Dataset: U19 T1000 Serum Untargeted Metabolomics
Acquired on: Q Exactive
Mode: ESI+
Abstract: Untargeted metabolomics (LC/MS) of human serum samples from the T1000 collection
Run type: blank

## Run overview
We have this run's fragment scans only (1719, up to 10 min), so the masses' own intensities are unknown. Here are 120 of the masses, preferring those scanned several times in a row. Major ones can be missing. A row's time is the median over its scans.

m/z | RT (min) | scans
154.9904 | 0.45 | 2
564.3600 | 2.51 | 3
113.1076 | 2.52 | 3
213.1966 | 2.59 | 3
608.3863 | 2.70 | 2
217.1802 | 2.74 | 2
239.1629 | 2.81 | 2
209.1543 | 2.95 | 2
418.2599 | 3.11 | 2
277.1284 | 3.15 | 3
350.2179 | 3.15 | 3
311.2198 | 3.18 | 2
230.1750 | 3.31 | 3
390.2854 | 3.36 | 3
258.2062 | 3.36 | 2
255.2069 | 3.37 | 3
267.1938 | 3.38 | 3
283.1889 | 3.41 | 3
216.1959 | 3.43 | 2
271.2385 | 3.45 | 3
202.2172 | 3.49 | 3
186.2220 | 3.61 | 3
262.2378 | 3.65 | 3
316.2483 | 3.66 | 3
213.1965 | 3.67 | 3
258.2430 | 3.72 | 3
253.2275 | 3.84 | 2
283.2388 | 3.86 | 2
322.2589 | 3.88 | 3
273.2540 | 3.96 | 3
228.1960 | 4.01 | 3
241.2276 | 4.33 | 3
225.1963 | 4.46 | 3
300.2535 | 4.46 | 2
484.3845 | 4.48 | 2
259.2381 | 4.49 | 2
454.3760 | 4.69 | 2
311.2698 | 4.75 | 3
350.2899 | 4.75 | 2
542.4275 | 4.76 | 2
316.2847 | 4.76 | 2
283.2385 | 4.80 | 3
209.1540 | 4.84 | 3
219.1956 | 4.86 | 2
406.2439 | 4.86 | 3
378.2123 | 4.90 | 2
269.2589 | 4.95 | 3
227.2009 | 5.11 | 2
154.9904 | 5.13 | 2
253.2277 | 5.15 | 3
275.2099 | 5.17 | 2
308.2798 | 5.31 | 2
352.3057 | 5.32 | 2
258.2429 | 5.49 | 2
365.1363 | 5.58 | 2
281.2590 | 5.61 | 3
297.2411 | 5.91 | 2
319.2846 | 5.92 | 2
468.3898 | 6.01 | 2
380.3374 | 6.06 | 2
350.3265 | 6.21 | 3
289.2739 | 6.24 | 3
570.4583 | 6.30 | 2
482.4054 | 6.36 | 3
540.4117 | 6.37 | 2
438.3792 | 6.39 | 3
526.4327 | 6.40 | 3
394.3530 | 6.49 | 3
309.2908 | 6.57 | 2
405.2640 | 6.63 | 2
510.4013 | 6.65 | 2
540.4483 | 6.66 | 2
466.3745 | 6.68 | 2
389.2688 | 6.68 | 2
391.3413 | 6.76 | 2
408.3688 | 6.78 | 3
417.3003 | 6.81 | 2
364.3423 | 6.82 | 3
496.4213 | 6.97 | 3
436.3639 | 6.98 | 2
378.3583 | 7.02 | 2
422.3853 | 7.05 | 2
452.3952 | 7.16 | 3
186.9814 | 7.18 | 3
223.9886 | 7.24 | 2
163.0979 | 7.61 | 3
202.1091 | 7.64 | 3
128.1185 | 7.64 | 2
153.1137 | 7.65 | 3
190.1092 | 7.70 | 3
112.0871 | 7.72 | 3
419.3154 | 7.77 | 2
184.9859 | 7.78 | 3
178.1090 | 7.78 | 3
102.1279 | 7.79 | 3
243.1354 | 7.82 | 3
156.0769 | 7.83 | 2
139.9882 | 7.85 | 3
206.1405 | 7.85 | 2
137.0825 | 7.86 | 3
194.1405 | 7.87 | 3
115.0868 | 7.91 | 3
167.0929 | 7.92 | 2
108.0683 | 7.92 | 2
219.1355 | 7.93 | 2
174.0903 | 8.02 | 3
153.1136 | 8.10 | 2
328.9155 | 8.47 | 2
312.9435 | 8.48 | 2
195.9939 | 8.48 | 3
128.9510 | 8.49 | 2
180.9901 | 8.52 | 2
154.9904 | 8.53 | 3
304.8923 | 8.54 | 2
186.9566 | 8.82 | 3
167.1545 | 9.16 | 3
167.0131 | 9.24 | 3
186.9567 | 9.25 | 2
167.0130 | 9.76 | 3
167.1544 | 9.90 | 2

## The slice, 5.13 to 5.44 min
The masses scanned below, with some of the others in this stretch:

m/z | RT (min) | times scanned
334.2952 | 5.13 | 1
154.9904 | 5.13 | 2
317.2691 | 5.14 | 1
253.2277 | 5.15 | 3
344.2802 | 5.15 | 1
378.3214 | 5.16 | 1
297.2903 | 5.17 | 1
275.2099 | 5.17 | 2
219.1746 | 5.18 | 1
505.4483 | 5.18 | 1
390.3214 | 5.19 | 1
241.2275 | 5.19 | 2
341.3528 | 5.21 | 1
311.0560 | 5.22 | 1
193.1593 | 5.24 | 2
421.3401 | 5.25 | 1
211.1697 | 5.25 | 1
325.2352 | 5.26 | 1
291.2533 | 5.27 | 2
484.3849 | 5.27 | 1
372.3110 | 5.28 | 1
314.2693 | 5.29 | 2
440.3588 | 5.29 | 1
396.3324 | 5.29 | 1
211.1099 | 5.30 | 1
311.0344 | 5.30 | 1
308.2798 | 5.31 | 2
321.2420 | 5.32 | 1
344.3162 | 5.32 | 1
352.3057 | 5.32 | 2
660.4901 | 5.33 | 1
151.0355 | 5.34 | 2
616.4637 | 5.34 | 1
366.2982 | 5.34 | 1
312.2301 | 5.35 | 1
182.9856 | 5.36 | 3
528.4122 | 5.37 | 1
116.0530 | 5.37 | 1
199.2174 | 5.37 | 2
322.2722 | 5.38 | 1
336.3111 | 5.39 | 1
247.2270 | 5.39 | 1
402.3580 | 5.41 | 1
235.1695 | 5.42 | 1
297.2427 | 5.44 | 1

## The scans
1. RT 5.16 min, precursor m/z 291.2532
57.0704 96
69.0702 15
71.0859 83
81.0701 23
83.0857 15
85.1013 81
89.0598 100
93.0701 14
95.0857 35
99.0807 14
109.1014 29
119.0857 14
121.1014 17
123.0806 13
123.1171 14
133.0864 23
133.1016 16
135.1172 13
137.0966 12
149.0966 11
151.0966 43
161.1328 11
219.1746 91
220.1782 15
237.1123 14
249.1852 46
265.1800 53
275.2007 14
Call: C16H35O4+; most likely C16H34O4 as [M+H]+. No structure assigned. Likely class: Organooxygen compounds.
Annotated peaks: 151.0966 C6H15O4+; 137.0966 C9H13O+; 135.1172 C10H15+; 133.1016 C10H13+; 123.1171 C9H15+; 123.0806 C8H11O+; 121.1014 C9H13+; 119.0857 C9H11+; 109.1014 C8H13+; 99.0807 C6H11O+; 95.0857 C7H11+; 93.0701 C7H9+; 85.1013 C6H13+; 83.0857 C6H11+; 81.0701 C6H9+; 71.0859 C5H11+; 69.0702 C5H9+; 57.0704 C4H9+

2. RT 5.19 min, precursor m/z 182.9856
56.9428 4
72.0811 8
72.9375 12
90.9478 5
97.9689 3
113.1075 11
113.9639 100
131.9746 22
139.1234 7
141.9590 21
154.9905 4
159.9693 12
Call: Likely inorganic or metal-containing ion.

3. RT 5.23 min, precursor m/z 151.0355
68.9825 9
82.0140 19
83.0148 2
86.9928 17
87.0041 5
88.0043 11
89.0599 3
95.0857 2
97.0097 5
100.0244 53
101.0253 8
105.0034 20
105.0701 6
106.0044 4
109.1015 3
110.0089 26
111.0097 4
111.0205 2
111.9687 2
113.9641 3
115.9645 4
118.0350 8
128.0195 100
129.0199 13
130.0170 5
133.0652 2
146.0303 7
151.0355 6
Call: Reads as magnesium adduct ion (MgC5H7N2O2+).

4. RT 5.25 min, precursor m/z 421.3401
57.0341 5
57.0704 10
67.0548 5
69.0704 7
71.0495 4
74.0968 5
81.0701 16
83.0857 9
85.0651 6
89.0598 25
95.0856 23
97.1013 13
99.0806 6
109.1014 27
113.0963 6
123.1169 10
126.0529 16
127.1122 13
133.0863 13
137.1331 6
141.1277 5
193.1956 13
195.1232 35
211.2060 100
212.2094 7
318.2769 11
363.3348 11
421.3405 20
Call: C23H46N2NaO3+; most likely C23H46N2O3 as [M+Na]+. No structure assigned. A better scan would help confirm this.
Annotated peaks: 421.3405 C23H46N2NaO3+ (precursor); 363.3348 C21H44N2NaO+ (C2H2O2 lost); 318.2769 C19H37NNaO+; 211.2060 C14H27O+; 193.1956 C14H25+; 141.1277 C9H17O+; 137.1331 C10H17+; 127.1122 C8H15O+; 126.0529 C4H9NNaO2+; 123.1169 C9H15+; 113.0963 C7H13O+; 109.1014 C8H13+; 99.0806 C6H11O+; 97.1013 C7H13+; 95.0856 C7H11+; 85.0651 C5H9O+; 83.0857 C6H11+; 81.0701 C6H9+; 74.0968 C4H12N+; 71.0495 C4H7O+; 69.0704 C5H9+; 67.0548 C5H7+; 57.0704 C4H9+; 57.0341 C3H5O+
Structure candidates for C23H46N2O3 [M+Na]+, most likely first: pendecamaine, CCCCCCCCCCCCCCCC(=O)NCCC[N+](C)(C)CC(=O)[O-] (38%); CCCCCCCCC(CCCCCC)C([O-])=NCCC[N+](C)(C)CC(=O)O (5%); not listed (57%)

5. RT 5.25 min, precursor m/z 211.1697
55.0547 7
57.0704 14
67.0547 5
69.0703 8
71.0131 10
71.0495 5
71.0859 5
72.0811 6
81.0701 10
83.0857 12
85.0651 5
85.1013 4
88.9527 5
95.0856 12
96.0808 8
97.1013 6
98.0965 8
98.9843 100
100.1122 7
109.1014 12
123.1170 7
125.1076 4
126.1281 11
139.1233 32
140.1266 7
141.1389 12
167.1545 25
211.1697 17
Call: Ion formula C13H23O2+; adduct and structure open. A better scan would help confirm this. Some main peaks are unassigned, so the spectrum may be mixed.

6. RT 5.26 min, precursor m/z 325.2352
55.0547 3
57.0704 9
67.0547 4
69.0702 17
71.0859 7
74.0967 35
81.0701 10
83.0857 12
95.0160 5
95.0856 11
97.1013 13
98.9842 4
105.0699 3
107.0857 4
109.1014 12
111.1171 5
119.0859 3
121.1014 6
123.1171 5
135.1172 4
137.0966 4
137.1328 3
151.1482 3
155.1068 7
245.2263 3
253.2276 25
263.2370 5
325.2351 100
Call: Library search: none. No confident formula. Small ions: 123.1171 C9H15+, 121.1014 C9H13+, 119.0859 C9H11+, 111.1171 C8H15+, 109.1014 C8H13+, 107.0857 C8H11+, 105.0699 C8H9+, 97.1013 C7H13+, 95.0856 C7H11+, 83.0857 C6H11+, 81.0701 C6H9+, 74.0967 C4H12N+, 71.0859 C5H11+, 69.0702 C5H9+, 67.0547 C5H7+, 57.0704 C4H9+, 55.0547 C4H7+.

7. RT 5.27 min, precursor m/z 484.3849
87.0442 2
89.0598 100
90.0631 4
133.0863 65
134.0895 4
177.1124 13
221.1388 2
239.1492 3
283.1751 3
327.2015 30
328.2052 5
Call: [M+NH4]+ of C24H50O8; a weak lead is CCCCCCCCCCOCCOCCOCCOCCOCCOCCOCCO or something close to it. Likely class: Organooxygen compounds.
Annotated peaks: 327.2015 C14H31O8+; 177.1124 C8H17O4+; 133.0863 C6H13O3+; 89.0598 C4H9O2+

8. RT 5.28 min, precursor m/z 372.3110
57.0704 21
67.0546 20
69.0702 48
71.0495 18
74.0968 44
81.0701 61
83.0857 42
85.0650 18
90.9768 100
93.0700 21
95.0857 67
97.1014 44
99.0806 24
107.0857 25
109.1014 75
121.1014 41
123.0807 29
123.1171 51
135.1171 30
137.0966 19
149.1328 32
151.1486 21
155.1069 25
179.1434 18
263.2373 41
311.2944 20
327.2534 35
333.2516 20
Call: Ion formula C21H42NO4+; adduct and structure open.
Annotated peaks: 327.2534 C19H35O4+ (C2H7N lost); 311.2944 C20H39O2+ (CH3NO2 lost); 263.2373 C18H31O+; 179.1434 C12H19O+; 155.1069 C9H15O2+; 151.1486 C11H19+; 149.1328 C11H17+; 137.0966 C9H13O+; 135.1171 C10H15+; 123.1171 C9H15+; 123.0807 C8H11O+; 121.1014 C9H13+; 109.1014 C8H13+; 107.0857 C8H11+; 99.0806 C6H11O+; 97.1014 C7H13+; 95.0857 C7H11+; 93.0700 C7H9+; 85.0650 C5H9O+; 83.0857 C6H11+; 81.0701 C6H9+; 71.0495 C4H7O+; 69.0702 C5H9+; 67.0546 C5H7+; 57.0704 C4H9+

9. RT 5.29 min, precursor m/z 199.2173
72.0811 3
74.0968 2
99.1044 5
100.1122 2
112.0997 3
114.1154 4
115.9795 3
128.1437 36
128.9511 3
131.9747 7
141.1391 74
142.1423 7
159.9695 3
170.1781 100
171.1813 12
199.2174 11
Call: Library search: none. Formula candidates: C12H27N2+ 0.47. Small ions: 141.1391 C8H17N2+, 128.1437 C8H18N+.

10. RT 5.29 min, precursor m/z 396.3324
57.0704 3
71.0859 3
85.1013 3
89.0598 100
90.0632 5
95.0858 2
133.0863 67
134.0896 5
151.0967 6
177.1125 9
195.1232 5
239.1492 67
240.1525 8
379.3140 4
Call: [M+NH4]+ of C20H42O6; a weak lead is 2-[2-[2-[2-(2-decoxyethoxy)ethoxy]ethoxy]ethoxy]ethanol, CCCCCCCCCCOCCOCCOCCOCCOCCO or something close to it. Likely class: Organooxygen compounds.
Annotated peaks: 239.1492 C10H23O6+; 195.1232 C8H19O5+; 177.1125 C8H17O4+; 151.0967 C6H15O4+; 133.0863 C6H13O3+; 89.0598 C4H9O2+

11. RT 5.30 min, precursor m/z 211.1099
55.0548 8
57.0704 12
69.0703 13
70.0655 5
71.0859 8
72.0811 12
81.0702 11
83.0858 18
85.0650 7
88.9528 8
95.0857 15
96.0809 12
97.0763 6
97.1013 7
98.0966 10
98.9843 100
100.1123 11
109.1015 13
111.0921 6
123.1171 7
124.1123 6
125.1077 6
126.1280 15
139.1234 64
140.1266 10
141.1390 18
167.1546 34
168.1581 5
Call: [M+H]+ of C8H19O4P; a weak lead is Di-n-butyl phosphate, CCCCOP(=O)(O)OCCCC or something close to it. Likely class: Organic phosphoric acids and derivatives.
Annotated peaks: 109.1015 C8H13+; 98.9843 H4O4P+; 97.1013 C7H13+; 95.0857 C7H11+; 85.0650 C5H9O+; 83.0858 C6H11+; 81.0702 C6H9+; 71.0859 C5H11+; 69.0703 C5H9+; 57.0704 C4H9+; 55.0548 C4H7+
Structure candidates for C8H19O4P [M+H]+, most likely first: Di-n-butyl phosphate, CCCCOP(=O)(O)OCCCC (38%); 2-Ethylhexyl dihydrogen phosphate, CCCCC(CC)COP(=O)(O)O (8%); Octyl dihydrogen phosphate, CCCCCCCCOP(=O)(O)O (6%); not listed (48%)

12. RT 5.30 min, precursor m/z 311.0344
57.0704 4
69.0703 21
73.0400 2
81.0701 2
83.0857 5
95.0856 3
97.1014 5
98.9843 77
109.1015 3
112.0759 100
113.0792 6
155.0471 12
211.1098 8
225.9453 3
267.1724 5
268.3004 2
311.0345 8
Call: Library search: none. No confident formula. Small ions: 69.0703 C5H9+.

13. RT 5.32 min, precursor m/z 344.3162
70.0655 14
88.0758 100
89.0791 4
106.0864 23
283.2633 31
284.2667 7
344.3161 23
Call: [M+H]+ of C20H41NO3; a weak lead is N,N-bis(2-hydroxyethyl)hexadecanamide, CCCCCCCCCCCCCCCC(=O)N(CCO)CCO or something close to it. Likely class: Fatty Acyls.
Annotated peaks: 344.3161 C20H42NO3+ (precursor); 283.2633 C18H35O2+ (C2H7NO lost); 106.0864 C4H12NO2+; 88.0758 C4H10NO+; 70.0655 C4H8N+

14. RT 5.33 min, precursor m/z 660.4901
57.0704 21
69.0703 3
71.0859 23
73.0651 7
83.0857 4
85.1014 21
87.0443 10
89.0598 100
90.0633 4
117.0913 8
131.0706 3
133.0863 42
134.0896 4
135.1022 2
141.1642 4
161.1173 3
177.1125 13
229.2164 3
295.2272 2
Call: [M+NH4]+ of C32H66O12; a weak lead is CCCCCCCCCCOCCOCCOCCOCCOCCOCCOCCOCCOCCOCCOCCO or something close to it. Likely class: Organooxygen compounds.
Annotated peaks: 177.1125 C8H17O4+; 133.0863 C6H13O3+; 117.0913 C6H13O2+; 89.0598 C4H9O2+; 87.0443 C4H7O2+; 85.1014 C6H13+; 73.0651 C4H9O+; 71.0859 C5H11+; 57.0704 C4H9+

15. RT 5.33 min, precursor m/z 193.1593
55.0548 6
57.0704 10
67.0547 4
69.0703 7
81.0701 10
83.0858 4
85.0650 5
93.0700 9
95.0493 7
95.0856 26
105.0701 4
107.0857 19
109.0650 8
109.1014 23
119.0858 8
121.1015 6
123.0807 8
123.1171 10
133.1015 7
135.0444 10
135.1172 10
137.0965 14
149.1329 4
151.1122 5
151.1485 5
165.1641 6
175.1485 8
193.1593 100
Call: C13H21O+; most likely C13H20O as [M+H]+. No structure assigned.
Annotated peaks: 193.1593 C13H21O+ (precursor); 175.1485 C13H19+ (H2O lost); 165.1641 C12H21+ (CO lost); 151.1485 C11H19+ (C2H2O lost); 151.1122 C10H15O+ (C3H6 lost); 149.1329 C11H17+ (C2H4O lost); 137.0965 C9H13O+ (C4H8 lost); 135.1172 C10H15+ (C3H6O lost); 133.1015 C10H13+ (C3H8O lost); 123.1171 C9H15+ (C4H6O lost); 123.0807 C8H11O+ (C5H10 lost); 121.1015 C9H13+ (C4H8O lost); 119.0858 C9H11+ (C4H10O lost); 109.1014 C8H13+ (C5H8O lost); 109.0650 C7H9O+ (C6H12 lost); 107.0857 C8H11+ (C5H10O lost); 105.0701 C8H9+ (C5H12O lost); 95.0856 C7H11+ (C6H10O lost); 95.0493 C6H7O+ (C7H14 lost); 93.0700 C7H9+; 85.0650 C5H9O+; 83.0858 C6H11+; 81.0701 C6H9+; 69.0703 C5H9+; 67.0547 C5H7+; 57.0704 C4H9+; 55.0548 C4H7+
Structure candidates for C13H20O [M+H]+, most likely first: beta-ionone, CC(=O)C=CC1=C(C)CCCC1(C)C (29%); 2-methyl-3-(2,6,6-trimethylcyclohex-2-en-1-yl)prop-2-enal, CC(C=O)=CC1C(C)=CCCC1(C)C (4%); 3a,6-dimethyl-6a-propan-2-yl-3,4-dihydro-1H-pentalen-2-one, CC1=CCC2(C)CC(=O)CC12C(C)C (4%); CC(C)=C1CCC2(C)CC(=O)CC12C (3%); not listed (60%)

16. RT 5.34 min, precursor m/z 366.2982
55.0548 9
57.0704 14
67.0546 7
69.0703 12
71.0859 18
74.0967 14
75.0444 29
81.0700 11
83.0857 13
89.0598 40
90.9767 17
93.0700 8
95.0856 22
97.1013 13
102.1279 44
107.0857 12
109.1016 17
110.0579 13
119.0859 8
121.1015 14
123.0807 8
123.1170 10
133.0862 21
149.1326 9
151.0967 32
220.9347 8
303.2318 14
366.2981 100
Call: Elutes with scan 13, and together they fit one molecule, C20H41NO3, as [M+H]+ there and [M+Na]+ here. Without that clue: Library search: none. No confident formula. Small ions: 149.1326 C11H17+, 133.0862 C6H13O3+, 123.1170 C9H15+, 123.0807 C8H11O+, 121.1015 C9H13+, 119.0859 C9H11+, 109.1016 C8H13+, 107.0857 C8H11+, 102.1279 C6H16N+, 97.1013 C7H13+, 95.0856 C7H11+, 93.0700 C7H9+, 89.0598 C4H9O2+, 83.0857 C6H11+, 81.0700 C6H9+, 75.0444 C3H7O2+, 74.0967 C4H12N+, 71.0859 C5H11+, 69.0703 C5H9+, 67.0546 C5H7+, 57.0704 C4H9+, 55.0548 C4H7+.

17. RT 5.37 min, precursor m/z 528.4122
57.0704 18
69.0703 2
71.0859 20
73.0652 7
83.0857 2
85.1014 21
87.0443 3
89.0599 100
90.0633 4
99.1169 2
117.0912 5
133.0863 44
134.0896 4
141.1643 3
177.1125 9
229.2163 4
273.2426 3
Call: [M+NH4]+ of C26H54O9; probably CCCCCCCCCCOCCOCCOCCOCCOCCOCCOCCOCCO or a near isomer. Likely class: Organooxygen compounds.
Annotated peaks: 177.1125 C8H17O4+; 133.0863 C6H13O3+; 117.0912 C6H13O2+; 89.0599 C4H9O2+; 85.1014 C6H13+; 73.0652 C4H9O+; 71.0859 C5H11+; 57.0704 C4H9+

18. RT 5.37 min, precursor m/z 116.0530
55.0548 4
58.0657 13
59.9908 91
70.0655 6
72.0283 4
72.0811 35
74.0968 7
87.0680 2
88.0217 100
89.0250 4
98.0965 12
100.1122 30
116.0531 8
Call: C5H10NS+; most likely C5H9NS as [M+H]+. No structure assigned.
Annotated peaks: 116.0531 C5H10NS+ (precursor); 88.0217 C3H6NS+ (C2H4 lost); 72.0811 C4H10N+ (CS lost); 70.0655 C4H8N+ (CH2S lost); 59.9908 CH2NS+ (C4H8 lost); 58.0657 C3H8N+ (C2H2S lost); 55.0548 C4H7+ (CH3NS lost)
Structure candidates for C5H9NS [M+H]+, most likely first: Butyl isothiocyanate, CCCCN=C=S (34%); butyl thiocyanate, CCCCSC#N (7%); 2-isothiocyanatobutane, CCC(C)N=C=S (5%); not listed (54%)

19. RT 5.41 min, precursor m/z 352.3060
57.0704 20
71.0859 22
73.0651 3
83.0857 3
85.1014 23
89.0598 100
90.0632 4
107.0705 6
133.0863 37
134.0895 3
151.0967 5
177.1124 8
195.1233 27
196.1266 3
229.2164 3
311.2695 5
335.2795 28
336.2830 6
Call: C18H42NO5+; most likely C18H38O5 as [M+NH4]+. No structure assigned. Likely class: Organooxygen compounds.
Annotated peaks: 335.2795 C18H39O5+ (NH3 lost); 195.1233 C8H19O5+; 151.0967 C6H15O4+; 107.0705 C4H11O3+; 85.1014 C6H13+; 71.0859 C5H11+; 57.0704 C4H9+
Structure candidates for C18H38O5 [M+NH4]+, most likely first: 2-[2-[2-(2-decoxyethoxy)ethoxy]ethoxy]ethanol, CCCCCCCCCCOCCOCCOCCOCCO (37%); 2-[2-[2-[2-(8-methylnonoxy)ethoxy]ethoxy]ethoxy]ethanol, CC(C)CCCCCCCOCCOCCOCCOCCO (5%); not listed (58%)

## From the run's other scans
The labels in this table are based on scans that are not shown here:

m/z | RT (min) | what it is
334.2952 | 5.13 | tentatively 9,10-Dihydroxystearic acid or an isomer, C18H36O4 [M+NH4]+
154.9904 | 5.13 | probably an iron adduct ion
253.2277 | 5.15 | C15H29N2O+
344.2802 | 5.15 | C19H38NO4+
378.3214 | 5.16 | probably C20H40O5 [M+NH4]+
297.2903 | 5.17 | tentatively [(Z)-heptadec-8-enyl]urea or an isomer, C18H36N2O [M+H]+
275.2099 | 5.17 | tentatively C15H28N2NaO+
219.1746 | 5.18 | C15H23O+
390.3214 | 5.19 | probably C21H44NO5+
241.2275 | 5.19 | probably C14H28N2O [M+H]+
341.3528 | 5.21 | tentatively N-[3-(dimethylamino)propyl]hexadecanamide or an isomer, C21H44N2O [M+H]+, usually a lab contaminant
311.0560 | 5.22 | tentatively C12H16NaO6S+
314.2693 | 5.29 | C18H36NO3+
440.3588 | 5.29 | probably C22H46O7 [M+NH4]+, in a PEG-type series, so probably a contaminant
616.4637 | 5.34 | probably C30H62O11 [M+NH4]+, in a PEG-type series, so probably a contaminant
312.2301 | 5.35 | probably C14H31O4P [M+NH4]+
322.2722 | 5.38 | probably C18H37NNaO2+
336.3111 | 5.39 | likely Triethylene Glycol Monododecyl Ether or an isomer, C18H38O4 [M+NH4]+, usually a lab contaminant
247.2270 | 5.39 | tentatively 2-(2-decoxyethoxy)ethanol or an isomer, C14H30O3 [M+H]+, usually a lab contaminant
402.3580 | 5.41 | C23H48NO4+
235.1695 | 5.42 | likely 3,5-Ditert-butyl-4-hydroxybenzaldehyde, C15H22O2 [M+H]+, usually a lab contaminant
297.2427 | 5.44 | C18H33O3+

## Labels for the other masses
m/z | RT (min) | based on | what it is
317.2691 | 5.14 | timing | probably [M+H]+ of the molecule that gives 334.2952 (tentatively 9,10-Dihydroxystearic acid or an isomer)
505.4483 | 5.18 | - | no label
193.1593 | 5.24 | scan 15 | probably C13H20O [M+H]+
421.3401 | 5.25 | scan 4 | probably C23H46N2O3 [M+Na]+
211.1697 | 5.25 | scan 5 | probably C13H23O2+ (the spectrum may be mixed)
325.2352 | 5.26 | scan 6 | no label
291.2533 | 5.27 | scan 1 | probably C16H34O4 [M+H]+
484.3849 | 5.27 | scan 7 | tentatively CCCCCCCCCCOCCOCCOCCOCCOCCOCCOCCO or an isomer, C24H50O8 [M+NH4]+, usually a lab contaminant
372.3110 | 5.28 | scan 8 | C21H42NO4+
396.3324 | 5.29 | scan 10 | tentatively 2-[2-[2-[2-(2-decoxyethoxy)ethoxy]ethoxy]ethoxy]ethanol or an isomer, C20H42O6 [M+NH4]+, usually a lab contaminant
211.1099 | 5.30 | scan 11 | tentatively Di-n-butyl phosphate or an isomer, C8H19O4P [M+H]+, usually a lab contaminant
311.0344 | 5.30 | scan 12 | no label
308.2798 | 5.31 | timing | probably [M+NH4]+ of the molecule that gives 291.2533 (C16H34O4)
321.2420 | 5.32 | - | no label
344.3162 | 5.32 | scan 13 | tentatively N,N-bis(2-hydroxyethyl)hexadecanamide or an isomer, C20H41NO3 [M+H]+, usually a lab contaminant
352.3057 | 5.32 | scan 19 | probably C18H38O5 [M+NH4]+, in a PEG-type series, so probably a contaminant
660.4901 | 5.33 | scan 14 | tentatively CCCCCCCCCCOCCOCCOCCOCCOCCOCCOCCOCCOCCOCCOCCO or an isomer, C32H66O12 [M+NH4]+, usually a lab contaminant
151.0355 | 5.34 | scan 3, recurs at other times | probably a magnesium adduct ion (perhaps background, or a peak's tail)
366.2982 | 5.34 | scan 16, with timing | probably [M+Na]+ of the molecule that gives 344.3162 (tentatively N,N-bis(2-hydroxyethyl)hexadecanamide or an isomer), usually a lab contaminant
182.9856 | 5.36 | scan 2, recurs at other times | probably an inorganic or metal-containing ion (perhaps background, or a peak's tail)
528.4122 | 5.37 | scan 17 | likely CCCCCCCCCCOCCOCCOCCOCCOCCOCCOCCOCCO or an isomer, C26H54O9 [M+NH4]+, usually a lab contaminant
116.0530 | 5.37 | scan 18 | probably C5H9NS [M+H]+
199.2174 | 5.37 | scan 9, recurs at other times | no label (perhaps background, or a peak's tail)

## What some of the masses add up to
- At 5.13 min, 2 masses probably come from one molecule, tentatively 9,10-Dihydroxystearic acid or an isomer (C18H36O4): 334.2952 [M+NH4]+ and 317.2691 [M+H]+.
- At 5.27 min, 2 masses probably come from one molecule, C16H34O4: 291.2533 [M+H]+ and 308.2798 [M+NH4]+.
- At 5.32 min, 2 masses probably come from one molecule, tentatively N,N-bis(2-hydroxyethyl)hexadecanamide or an isomer (C20H41NO3), usually a lab contaminant: 344.3162 [M+H]+ and 366.2982 [M+Na]+.